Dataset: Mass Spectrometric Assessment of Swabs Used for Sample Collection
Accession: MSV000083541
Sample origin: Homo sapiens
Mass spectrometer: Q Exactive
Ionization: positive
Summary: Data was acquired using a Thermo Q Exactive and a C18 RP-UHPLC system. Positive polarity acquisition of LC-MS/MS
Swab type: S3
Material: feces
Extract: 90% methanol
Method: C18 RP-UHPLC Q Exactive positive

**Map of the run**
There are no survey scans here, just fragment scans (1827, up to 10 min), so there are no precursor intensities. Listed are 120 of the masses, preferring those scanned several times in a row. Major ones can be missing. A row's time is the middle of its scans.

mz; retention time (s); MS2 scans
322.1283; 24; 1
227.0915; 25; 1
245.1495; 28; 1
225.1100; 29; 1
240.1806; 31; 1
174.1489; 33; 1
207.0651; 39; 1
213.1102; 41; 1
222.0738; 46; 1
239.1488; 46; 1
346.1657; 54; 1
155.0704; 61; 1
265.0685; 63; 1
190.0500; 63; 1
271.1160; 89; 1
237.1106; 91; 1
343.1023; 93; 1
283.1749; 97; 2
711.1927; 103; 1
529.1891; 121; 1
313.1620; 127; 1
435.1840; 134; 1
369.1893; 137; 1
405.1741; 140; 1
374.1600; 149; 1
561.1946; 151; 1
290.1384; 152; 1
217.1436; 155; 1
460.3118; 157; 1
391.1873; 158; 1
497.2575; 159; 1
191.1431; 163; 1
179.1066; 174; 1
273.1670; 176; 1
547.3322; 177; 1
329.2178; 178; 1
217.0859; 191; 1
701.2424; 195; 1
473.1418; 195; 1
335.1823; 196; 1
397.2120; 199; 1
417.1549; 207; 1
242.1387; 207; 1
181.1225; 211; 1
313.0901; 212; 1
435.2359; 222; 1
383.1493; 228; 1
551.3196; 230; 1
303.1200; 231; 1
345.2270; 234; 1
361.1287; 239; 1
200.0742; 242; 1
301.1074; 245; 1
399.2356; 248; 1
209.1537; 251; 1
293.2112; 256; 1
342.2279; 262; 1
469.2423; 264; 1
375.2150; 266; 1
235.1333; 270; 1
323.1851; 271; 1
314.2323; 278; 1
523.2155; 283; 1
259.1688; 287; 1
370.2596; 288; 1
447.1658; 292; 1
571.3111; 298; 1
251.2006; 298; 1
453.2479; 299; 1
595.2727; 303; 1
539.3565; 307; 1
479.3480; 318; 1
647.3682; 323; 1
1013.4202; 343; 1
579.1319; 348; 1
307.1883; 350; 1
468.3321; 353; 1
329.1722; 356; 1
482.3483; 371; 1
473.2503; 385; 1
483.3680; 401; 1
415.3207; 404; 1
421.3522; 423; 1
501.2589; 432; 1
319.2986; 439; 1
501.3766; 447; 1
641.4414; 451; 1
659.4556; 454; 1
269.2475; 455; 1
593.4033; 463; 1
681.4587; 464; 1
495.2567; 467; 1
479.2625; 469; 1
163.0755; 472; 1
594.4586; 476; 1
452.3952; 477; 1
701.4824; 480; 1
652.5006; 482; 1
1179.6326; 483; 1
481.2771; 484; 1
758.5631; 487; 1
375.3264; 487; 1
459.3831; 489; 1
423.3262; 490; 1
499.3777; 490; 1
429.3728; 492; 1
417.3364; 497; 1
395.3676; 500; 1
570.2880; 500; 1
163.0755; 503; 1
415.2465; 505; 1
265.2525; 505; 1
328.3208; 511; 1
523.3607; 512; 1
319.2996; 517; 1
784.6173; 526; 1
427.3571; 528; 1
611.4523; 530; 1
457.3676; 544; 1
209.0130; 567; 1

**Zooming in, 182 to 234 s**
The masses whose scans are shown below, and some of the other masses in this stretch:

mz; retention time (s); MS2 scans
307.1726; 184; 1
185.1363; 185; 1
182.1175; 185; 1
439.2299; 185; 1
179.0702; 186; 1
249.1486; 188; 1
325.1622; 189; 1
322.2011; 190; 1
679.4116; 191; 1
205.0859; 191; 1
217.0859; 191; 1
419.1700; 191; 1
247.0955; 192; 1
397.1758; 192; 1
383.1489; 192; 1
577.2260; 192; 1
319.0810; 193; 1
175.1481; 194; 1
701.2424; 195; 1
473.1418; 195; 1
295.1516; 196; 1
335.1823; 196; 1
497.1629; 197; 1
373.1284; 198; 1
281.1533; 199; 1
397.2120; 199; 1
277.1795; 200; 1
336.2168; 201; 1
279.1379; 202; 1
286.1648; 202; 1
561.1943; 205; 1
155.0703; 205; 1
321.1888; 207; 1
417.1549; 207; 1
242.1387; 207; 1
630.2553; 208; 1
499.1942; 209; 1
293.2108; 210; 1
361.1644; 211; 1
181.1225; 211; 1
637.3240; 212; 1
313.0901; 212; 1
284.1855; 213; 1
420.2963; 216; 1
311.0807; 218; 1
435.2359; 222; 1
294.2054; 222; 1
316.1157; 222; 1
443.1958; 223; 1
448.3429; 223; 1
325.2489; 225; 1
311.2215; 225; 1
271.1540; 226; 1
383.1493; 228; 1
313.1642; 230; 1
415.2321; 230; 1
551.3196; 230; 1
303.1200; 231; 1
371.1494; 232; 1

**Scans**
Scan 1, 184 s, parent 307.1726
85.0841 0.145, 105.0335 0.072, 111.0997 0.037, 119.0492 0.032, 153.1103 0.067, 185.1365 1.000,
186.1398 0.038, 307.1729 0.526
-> Ranked ion formulas (unconfirmed): C18H27O2S+, score 0.56. The first would be C18H26O2S as [M+H]+. Assuming C18H27O2S+: assigned product ions: 185.1365 C11H21S+, 105.0335 C7H5O+. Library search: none.

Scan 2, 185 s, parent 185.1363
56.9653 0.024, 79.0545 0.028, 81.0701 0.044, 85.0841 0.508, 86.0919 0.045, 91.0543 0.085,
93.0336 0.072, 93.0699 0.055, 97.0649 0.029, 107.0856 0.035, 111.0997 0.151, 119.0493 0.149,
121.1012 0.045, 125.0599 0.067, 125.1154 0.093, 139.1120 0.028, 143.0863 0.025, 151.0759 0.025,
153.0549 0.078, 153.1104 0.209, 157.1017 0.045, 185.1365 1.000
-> Precursor loses CH4O to 153.1104, C2H4O2 to 125.1154. Fragments with one fitting formula: 81.0701 C6H9+. No formula scored well. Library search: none.

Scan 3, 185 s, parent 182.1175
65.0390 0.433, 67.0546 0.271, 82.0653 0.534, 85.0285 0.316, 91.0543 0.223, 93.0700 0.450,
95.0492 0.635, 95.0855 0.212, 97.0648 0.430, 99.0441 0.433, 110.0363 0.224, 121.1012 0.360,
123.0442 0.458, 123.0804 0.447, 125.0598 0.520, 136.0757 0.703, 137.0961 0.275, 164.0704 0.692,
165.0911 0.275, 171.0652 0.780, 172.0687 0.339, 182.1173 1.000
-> C10H16NO2+; most likely C10H15NO2 as [M+H]+. No structure assigned.
Ranked candidates for C10H15NO2 [M+H]+: COc1ccc(OC)c(CCN)c1 46% | Hexapropymate, C#CCC1(OC(N)=O)CCCCC1 15% | something else 39%
Annotated peaks: m/z 182.1173 C10H16NO2+ (precursor) | m/z 165.0911 C10H13O2+ | m/z 137.0961 C9H13O+ | m/z 136.0757 C8H10NO+ | m/z 125.0598 C7H9O2+ | m/z 123.0804 C8H11O+ | m/z 123.0442 C7H7O2+ | m/z 110.0363 C6H6O2+• | m/z 99.0441 C5H7O2+ | m/z 97.0648 C6H9O+ | m/z 95.0855 C7H11+ | m/z 95.0492 C6H7O+ | m/z 93.0700 C7H9+ | m/z 91.0543 C7H7+ | m/z 85.0285 C4H5O2+ | m/z 82.0653 C5H8N+ | m/z 67.0546 C5H7+ | m/z 65.0390 C5H5+

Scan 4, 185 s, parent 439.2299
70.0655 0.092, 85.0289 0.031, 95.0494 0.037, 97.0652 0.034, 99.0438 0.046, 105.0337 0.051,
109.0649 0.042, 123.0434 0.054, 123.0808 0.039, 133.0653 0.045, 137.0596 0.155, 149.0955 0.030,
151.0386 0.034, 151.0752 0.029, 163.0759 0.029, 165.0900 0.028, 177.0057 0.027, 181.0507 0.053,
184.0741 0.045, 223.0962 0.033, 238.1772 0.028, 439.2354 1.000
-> Fragments with one fitting formula: 123.0808 C8H11O+, 109.0649 C7H9O+, 97.0652 C6H9O+, 95.0494 C6H7O+, 85.0289 C4H5O2+, 70.0655 C4H8N+. No formula scored well. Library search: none.

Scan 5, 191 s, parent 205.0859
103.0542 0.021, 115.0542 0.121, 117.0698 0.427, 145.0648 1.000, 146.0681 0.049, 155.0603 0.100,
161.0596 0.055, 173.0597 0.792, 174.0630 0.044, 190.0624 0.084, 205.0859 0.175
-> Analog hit: Sinapyl alcohol | COc1cc(C=CCO)cc(OC)c1O | [M+H-H2O]+ | delta +12.0000 | +C. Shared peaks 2, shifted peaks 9. That gives C12H13O3+.
Annotated peaks: m/z 205.0859 C12H13O3+ (precursor) | m/z 173.0597 C11H9O2+ | m/z 161.0596 C10H9O2+ | m/z 145.0648 C10H9O+ | m/z 117.0698 C9H9+ | m/z 115.0542 C9H7+ | m/z 103.0542 C8H7+

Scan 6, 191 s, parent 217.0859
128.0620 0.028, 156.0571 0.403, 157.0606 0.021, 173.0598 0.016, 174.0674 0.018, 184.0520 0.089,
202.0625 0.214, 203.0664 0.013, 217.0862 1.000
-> Ion formula C13H13O3+; adduct and structure open.
Annotated peaks: m/z 217.0862 C13H13O3+ (precursor) | m/z 202.0625 C12H10O3+• | m/z 184.0520 C12H8O2+• | m/z 156.0571 C11H8O+•

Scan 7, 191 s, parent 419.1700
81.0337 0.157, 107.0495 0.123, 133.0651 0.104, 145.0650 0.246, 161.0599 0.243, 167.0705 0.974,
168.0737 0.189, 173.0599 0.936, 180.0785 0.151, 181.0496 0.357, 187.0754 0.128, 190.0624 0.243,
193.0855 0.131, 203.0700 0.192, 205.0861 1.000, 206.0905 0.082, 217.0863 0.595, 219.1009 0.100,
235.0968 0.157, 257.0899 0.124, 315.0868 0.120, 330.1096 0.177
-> syringaresinol, COc1cc(C2OCC3C(c4cc(OC)c(O)c(OC)c4)OCC23)cc(OC)c1O or a close isomer (C22H26O8, [M+H]+).
Ranked candidates for C22H26O8 [M+H]+: syringaresinol, COc1cc(C2OCC3C(c4cc(OC)c(O)c(OC)c4)OCC23)cc(OC)c1O 49% | COc1cc(O)cc(OC)c1C1OCC2C(c3c(OC)cc(O)cc3OC)OCC12 4% | something else 47%
Annotated peaks: m/z 330.1096 C18H18O6+• | m/z 315.0868 C17H15O6+ | m/z 235.0968 C13H15O4+ | m/z 219.1009 C13H15O3+ | m/z 217.0863 C13H13O3+ | m/z 205.0861 C12H13O3+ | m/z 203.0700 C12H11O3+ | m/z 193.0855 C11H13O3+ | m/z 190.0624 C11H10O3+• | m/z 187.0754 C12H11O2+ | m/z 181.0496 C9H9O4+ | m/z 180.0785 C10H12O3+• | m/z 173.0599 C11H9O2+ | m/z 167.0705 C9H11O3+ | m/z 161.0599 C10H9O2+ | m/z 145.0650 C10H9O+ | m/z 133.0651 C9H9O+ | m/z 107.0495 C7H7O+ | m/z 81.0337 C5H5O+

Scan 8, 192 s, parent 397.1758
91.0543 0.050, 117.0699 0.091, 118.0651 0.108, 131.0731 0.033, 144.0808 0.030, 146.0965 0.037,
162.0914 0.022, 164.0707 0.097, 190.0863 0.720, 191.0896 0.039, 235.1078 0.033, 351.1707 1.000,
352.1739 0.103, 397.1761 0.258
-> Benazeprilat, C22H24N2O5, [M+H]+, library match (level 2). SMILES C(=O)(O)C(CCc1ccccc1)NC1CCc2ccccc2N(CC(=O)O)C1=O. (Carboxylic acids and derivatives).
Annotated peaks: m/z 397.1761 C22H25N2O5+ (precursor) | m/z 351.1707 C21H23N2O3+ | m/z 235.1078 C12H15N2O3+ | m/z 190.0863 C11H12NO2+ | m/z 164.0707 C9H10NO2+ | m/z 162.0914 C10H12NO+ | m/z 146.0965 C10H12N+ | m/z 144.0808 C10H10N+ | m/z 118.0651 C8H8N+ | m/z 117.0699 C9H9+ | m/z 91.0543 C7H7+ benzyl/tropylium

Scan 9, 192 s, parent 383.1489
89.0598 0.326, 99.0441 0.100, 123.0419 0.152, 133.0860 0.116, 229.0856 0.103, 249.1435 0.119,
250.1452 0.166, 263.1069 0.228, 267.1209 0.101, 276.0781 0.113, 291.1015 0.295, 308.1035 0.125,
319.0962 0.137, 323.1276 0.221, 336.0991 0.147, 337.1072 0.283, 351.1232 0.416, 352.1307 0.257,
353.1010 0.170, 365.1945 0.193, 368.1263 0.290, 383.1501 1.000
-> Ion formula C22H23O6+; adduct and structure open.
Annotated peaks: m/z 383.1501 C22H23O6+ (precursor) | m/z 368.1263 C21H20O6+• | m/z 353.1010 C20H17O6+ | m/z 352.1307 C21H20O5+• | m/z 351.1232 C21H19O5+ | m/z 337.1072 C20H17O5+ | m/z 336.0991 C20H16O5+• | m/z 323.1276 C20H19O4+ | m/z 319.0962 C20H15O4+ | m/z 308.1035 C19H16O4+• | m/z 291.1015 C19H15O3+ | m/z 276.0781 C18H12O3+• | m/z 263.1069 C18H15O2+ | m/z 229.0856 C14H13O3+ | m/z 99.0441 C5H7O2+

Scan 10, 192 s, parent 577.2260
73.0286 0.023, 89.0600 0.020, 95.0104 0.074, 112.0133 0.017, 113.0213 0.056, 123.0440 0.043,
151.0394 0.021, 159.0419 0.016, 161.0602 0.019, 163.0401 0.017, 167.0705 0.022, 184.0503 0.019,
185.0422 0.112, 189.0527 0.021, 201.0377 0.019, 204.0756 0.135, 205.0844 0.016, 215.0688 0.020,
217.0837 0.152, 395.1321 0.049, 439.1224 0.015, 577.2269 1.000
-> C27H38NaO12+; most likely C27H38O12 as [M+Na]+. No structure assigned. Class: Lignan glycosides.
Annotated peaks: m/z 577.2269 C27H38NaO12+ (precursor) | m/z 395.1321 C17H24NaO9+ | m/z 217.0837 C11H14NaO3+ | m/z 215.0688 C11H12NaO3+ | m/z 205.0844 C10H14NaO3+ | m/z 204.0756 C10H13NaO3+• | m/z 201.0377 C6H10NaO6+ | m/z 189.0527 C9H10NaO3+ | m/z 185.0422 C6H10NaO5+ | m/z 184.0503 C10H9NaO2+• | m/z 167.0705 C9H11O3+ | m/z 163.0401 C9H7O3+ | m/z 161.0602 C10H9O2+ | m/z 159.0419 C8H8NaO2+ | m/z 151.0394 C8H7O3+ | m/z 123.0440 C7H7O2+ | m/z 113.0213 C3H6NaO3+ | m/z 95.0104 C3H4NaO2+ | m/z 89.0600 C4H9O2+ | m/z 73.0286 C3H5O2+

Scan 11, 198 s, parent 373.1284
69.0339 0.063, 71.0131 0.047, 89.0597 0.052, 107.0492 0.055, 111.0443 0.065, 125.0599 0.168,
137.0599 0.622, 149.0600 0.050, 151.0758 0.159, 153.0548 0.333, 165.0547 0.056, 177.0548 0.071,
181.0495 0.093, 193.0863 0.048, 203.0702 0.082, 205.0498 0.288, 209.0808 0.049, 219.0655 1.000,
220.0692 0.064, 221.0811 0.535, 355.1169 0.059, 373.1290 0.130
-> Ion formula C20H21O7+; adduct and structure open.
Annotated peaks: m/z 373.1290 C20H21O7+ (precursor) | m/z 355.1169 C20H19O6+ | m/z 221.0811 C12H13O4+ | m/z 219.0655 C12H11O4+ | m/z 209.0808 C11H13O4+ | m/z 205.0498 C11H9O4+ | m/z 203.0702 C12H11O3+ | m/z 193.0863 C11H13O3+ | m/z 181.0495 C9H9O4+ | m/z 177.0548 C10H9O3+ | m/z 165.0547 C9H9O3+ | m/z 153.0548 C8H9O3+ | m/z 151.0758 C9H11O2+ | m/z 149.0600 C9H9O2+ | m/z 137.0599 C8H9O2+ | m/z 125.0599 C7H9O2+ | m/z 111.0443 C6H7O2+ | m/z 107.0492 C7H7O+ | m/z 89.0597 C4H9O2+ | m/z 71.0131 C3H3O2+ | m/z 69.0339 C4H5O+

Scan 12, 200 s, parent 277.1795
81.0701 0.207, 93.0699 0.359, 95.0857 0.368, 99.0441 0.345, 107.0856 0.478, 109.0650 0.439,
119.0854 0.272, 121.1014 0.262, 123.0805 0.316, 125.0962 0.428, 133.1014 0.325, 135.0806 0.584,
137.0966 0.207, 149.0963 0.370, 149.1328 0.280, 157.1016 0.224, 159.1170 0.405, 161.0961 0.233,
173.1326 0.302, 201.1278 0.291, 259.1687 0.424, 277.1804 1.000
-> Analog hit: 7alpha-Hydroxydehydrocostus lactone | C=C1CCC2(O)C(=C)C(=O)OC2C2C(=C)CCC12 | [M+H]+ | delta +30.0470 | +C2H6. (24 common, 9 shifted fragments) Ion C17H25O3+, neutral C17H24O3. The link is tentative.
Annotated peaks: m/z 277.1804 C17H25O3+ (precursor) | m/z 259.1687 C17H23O2+ | m/z 201.1278 C14H17O+ | m/z 173.1326 C13H17+ | m/z 159.1170 C12H15+ | m/z 157.1016 C12H13+ | m/z 149.1328 C11H17+ | m/z 149.0963 C10H13O+ | m/z 135.0806 C9H11O+ | m/z 123.0805 C8H11O+ | m/z 119.0854 C9H11+ | m/z 109.0650 C7H9O+ | m/z 107.0856 C8H11+ | m/z 99.0441 C5H7O2+ | m/z 95.0857 C7H11+ | m/z 93.0699 C7H9+ | m/z 81.0701 C6H9+

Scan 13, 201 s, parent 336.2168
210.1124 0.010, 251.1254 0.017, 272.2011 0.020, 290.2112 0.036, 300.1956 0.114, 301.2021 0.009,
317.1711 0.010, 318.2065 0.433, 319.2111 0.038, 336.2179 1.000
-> C19H30NO4+; most likely C19H29NO4 as [M+H]+. No structure assigned.
Ranked candidates for C19H29NO4 [M+H]+: Cinnabaramide A, CCCCCCC1C(=O)NC2(C(O)C3C=CCCC3)C(=O)OC12C 28% | something else 72%
Annotated peaks: m/z 336.2179 C19H30NO4+ (precursor) | m/z 318.2065 C19H28NO3+ | m/z 300.1956 C19H26NO2+ | m/z 290.2112 C18H28NO2+ | m/z 272.2011 C18H26NO+

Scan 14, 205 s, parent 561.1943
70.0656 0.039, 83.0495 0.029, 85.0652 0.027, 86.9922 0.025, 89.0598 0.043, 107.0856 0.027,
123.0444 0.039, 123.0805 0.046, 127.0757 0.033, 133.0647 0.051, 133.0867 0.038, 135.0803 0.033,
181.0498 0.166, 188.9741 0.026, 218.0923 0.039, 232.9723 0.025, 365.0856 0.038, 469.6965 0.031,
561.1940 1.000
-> Fragments with one fitting formula: 127.0757 C7H11O2+, 123.0805 C8H11O+, 123.0444 C7H7O2+, 107.0856 C8H11+, 89.0598 C4H9O2+, 85.0652 C5H9O+, 83.0495 C5H7O+, 70.0656 C4H8N+. No formula scored well. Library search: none.

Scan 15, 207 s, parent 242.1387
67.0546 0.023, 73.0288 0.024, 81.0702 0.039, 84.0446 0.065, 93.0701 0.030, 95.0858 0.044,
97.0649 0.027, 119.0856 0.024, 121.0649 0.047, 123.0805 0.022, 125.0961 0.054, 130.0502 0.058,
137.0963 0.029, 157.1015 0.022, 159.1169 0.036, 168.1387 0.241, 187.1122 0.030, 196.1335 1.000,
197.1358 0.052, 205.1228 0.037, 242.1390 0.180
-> C12H20NO4+; most likely C12H19NO4 as [M+H]+. No structure assigned. Class: Carboxylic acids and derivatives.
Annotated peaks: m/z 242.1390 C12H20NO4+ (precursor) | m/z 196.1335 C11H18NO2+ | m/z 168.1387 C10H18NO+ | m/z 130.0502 C5H8NO3+ | m/z 121.0649 C8H9O+ | m/z 95.0858 C7H11+ | m/z 84.0446 C4H6NO+

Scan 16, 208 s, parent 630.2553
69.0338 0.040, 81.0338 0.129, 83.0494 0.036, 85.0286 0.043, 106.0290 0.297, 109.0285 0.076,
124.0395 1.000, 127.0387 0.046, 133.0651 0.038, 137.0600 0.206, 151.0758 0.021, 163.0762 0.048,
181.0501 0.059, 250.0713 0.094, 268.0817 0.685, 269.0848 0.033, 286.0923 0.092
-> Ion formula C32H40NO12+; adduct and structure open.
Annotated peaks: m/z 286.0923 C12H16NO7+ | m/z 268.0817 C12H14NO6+ | m/z 250.0713 C12H12NO5+ | m/z 181.0501 C9H9O4+ | m/z 163.0762 C10H11O2+ | m/z 137.0600 C8H9O2+ | m/z 127.0387 C6H7O3+ | m/z 124.0395 C6H6NO2+ | m/z 109.0285 C6H5O2+ | m/z 106.0290 C6H4NO+ | m/z 85.0286 C4H5O2+ | m/z 81.0338 C5H5O+ | m/z 69.0338 C4H5O+

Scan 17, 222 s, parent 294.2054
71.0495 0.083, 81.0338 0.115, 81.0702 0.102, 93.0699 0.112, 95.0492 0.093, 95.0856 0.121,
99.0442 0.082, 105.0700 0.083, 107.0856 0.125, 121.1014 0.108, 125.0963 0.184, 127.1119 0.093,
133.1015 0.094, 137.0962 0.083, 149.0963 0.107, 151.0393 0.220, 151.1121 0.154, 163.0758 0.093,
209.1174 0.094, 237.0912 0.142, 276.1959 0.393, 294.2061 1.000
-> Ion formula C17H28NO3+; adduct and structure open.
Annotated peaks: m/z 294.2061 C17H28NO3+ (precursor) | m/z 276.1959 C17H26NO2+ | m/z 209.1174 C12H17O3+ | m/z 163.0758 C10H11O2+ | m/z 151.1121 C10H15O+ | m/z 151.0393 C8H7O3+ | m/z 149.0963 C10H13O+ | m/z 137.0962 C9H13O+ | m/z 127.1119 C8H15O+ | m/z 107.0856 C8H11+ | m/z 105.0700 C8H9+ | m/z 99.0442 C5H7O2+ | m/z 95.0856 C7H11+ | m/z 95.0492 C6H7O+ | m/z 93.0699 C7H9+ | m/z 81.0702 C6H9+ | m/z 81.0338 C5H5O+ | m/z 71.0495 C4H7O+

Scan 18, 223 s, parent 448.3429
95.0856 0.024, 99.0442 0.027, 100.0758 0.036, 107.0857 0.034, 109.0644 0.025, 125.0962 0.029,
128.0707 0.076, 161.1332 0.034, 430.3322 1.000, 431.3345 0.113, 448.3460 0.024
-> Ion formula C27H46NO4+; adduct and structure open. Class: Steroids and steroid derivatives.
Annotated peaks: m/z 448.3460 C27H46NO4+ (precursor) | m/z 430.3322 C27H44NO3+ | m/z 128.0707 C6H10NO2+

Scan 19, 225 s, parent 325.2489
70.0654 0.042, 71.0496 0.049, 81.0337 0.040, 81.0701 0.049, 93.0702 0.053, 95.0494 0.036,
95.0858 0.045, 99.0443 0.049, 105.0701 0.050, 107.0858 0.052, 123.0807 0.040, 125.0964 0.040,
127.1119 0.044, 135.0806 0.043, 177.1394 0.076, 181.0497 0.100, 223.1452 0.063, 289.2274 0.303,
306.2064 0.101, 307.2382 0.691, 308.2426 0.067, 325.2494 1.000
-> C18H33N2O3+; most likely C18H32N2O3 as [M+H]+. No structure assigned.
Annotated peaks: m/z 325.2494 C18H33N2O3+ (precursor) | m/z 307.2382 C18H31N2O2+ | m/z 289.2274 C18H29N2O+ | m/z 223.1452 C12H19N2O2+ | m/z 177.1394 C11H17N2+ | m/z 135.0806 C9H11O+ | m/z 127.1119 C8H15O+ | m/z 123.0807 C8H11O+ | m/z 107.0858 C8H11+ | m/z 105.0701 C8H9+ | m/z 99.0443 C5H7O2+ | m/z 95.0858 C7H11+ | m/z 95.0494 C6H7O+ | m/z 93.0702 C7H9+ | m/z 81.0701 C6H9+ | m/z 81.0337 C5H5O+ | m/z 71.0496 C4H7O+ | m/z 70.0654 C4H8N+

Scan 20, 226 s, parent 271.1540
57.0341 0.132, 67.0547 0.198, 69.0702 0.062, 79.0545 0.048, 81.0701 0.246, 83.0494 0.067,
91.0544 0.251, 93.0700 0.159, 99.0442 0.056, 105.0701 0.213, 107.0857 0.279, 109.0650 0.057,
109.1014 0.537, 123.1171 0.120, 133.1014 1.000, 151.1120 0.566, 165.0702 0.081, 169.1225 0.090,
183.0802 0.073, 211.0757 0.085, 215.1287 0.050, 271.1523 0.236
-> Ion formula C14H23O5+; adduct and structure open.
Annotated peaks: m/z 271.1523 C14H23O5+ (precursor) | m/z 215.1287 C11H19O4+ | m/z 183.0802 C13H11O+ | m/z 169.1225 C10H17O2+ | m/z 151.1120 C10H15O+ | m/z 123.1171 C9H15+ | m/z 109.1014 C8H13+ | m/z 109.0650 C7H9O+ | m/z 107.0857 C8H11+ | m/z 105.0701 C8H9+ | m/z 99.0442 C5H7O2+ | m/z 93.0700 C7H9+ | m/z 91.0544 C7H7+ | m/z 83.0494 C5H7O+ | m/z 81.0701 C6H9+ | m/z 79.0545 C6H7+ | m/z 69.0702 C5H9+ | m/z 67.0547 C5H7+ | m/z 57.0341 C3H5O+

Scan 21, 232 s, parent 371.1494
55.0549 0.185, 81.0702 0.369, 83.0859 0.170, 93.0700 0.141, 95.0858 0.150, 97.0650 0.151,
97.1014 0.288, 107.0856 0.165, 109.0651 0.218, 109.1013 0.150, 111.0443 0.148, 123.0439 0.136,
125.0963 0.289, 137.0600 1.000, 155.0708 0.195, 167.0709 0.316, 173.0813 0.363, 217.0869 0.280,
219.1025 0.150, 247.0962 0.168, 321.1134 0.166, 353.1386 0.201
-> Tentative composition C21H23O6+.
Annotated peaks: m/z 353.1386 C21H21O5+ | m/z 321.1134 C20H17O4+ | m/z 247.0962 C14H15O4+ | m/z 219.1025 C13H15O3+ | m/z 217.0869 C13H13O3+ | m/z 173.0813 C8H13O4+ | m/z 167.0709 C9H11O3+ | m/z 155.0708 C8H11O3+ | m/z 137.0600 C8H9O2+ | m/z 123.0439 C7H7O2+ | m/z 111.0443 C6H7O2+ | m/z 109.1013 C8H13+ | m/z 109.0651 C7H9O+ | m/z 107.0856 C8H11+ | m/z 97.1014 C7H13+ | m/z 97.0650 C6H9O+ | m/z 95.0858 C7H11+ | m/z 93.0700 C7H9+ | m/z 83.0859 C6H11+ | m/z 81.0702 C6H9+ | m/z 55.0549 C4H7+

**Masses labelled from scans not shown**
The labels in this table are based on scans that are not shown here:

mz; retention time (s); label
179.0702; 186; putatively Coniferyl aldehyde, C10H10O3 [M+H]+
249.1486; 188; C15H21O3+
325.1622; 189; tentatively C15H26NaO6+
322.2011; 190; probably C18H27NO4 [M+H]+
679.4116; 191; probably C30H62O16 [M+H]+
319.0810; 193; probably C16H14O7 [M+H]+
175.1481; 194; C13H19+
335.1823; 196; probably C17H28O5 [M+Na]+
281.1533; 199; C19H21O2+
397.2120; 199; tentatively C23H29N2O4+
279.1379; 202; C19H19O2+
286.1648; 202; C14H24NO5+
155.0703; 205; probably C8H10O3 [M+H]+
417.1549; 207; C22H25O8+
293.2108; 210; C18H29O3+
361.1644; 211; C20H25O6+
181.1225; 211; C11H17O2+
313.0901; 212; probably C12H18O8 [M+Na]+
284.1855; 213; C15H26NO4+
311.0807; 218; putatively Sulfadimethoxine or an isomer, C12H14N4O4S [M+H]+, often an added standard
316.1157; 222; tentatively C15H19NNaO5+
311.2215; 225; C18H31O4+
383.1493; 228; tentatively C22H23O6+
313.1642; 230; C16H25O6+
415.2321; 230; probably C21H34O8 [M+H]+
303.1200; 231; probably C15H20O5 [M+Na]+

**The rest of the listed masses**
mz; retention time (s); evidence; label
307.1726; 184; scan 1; unknown
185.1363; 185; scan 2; unknown
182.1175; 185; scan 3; probably C10H15NO2 [M+H]+
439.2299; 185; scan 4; unknown
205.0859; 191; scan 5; C12H13O3+
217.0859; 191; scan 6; C13H13O3+
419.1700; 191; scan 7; syringaresinol or an isomer, C22H26O8 [M+H]+
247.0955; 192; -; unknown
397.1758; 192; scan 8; putatively Benazeprilat, C22H24N2O5 [M+H]+
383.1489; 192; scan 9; C22H23O6+
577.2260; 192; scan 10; probably C27H38O12 [M+Na]+
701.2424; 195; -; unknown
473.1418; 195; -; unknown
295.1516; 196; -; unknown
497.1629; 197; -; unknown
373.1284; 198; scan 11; C20H21O7+
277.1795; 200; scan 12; probably C17H24O3 [M+H]+
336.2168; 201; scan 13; probably C19H29NO4 [M+H]+
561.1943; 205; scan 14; unknown
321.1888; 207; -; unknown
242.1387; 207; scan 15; probably C12H19NO4 [M+H]+
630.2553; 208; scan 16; C32H40NO12+
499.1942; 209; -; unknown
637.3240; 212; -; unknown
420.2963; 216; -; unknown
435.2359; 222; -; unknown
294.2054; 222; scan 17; C17H28NO3+
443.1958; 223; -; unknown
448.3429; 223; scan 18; C27H46NO4+
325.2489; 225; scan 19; probably C18H32N2O3 [M+H]+
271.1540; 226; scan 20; C14H23O5+
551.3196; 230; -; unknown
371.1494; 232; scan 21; tentatively C21H23O6+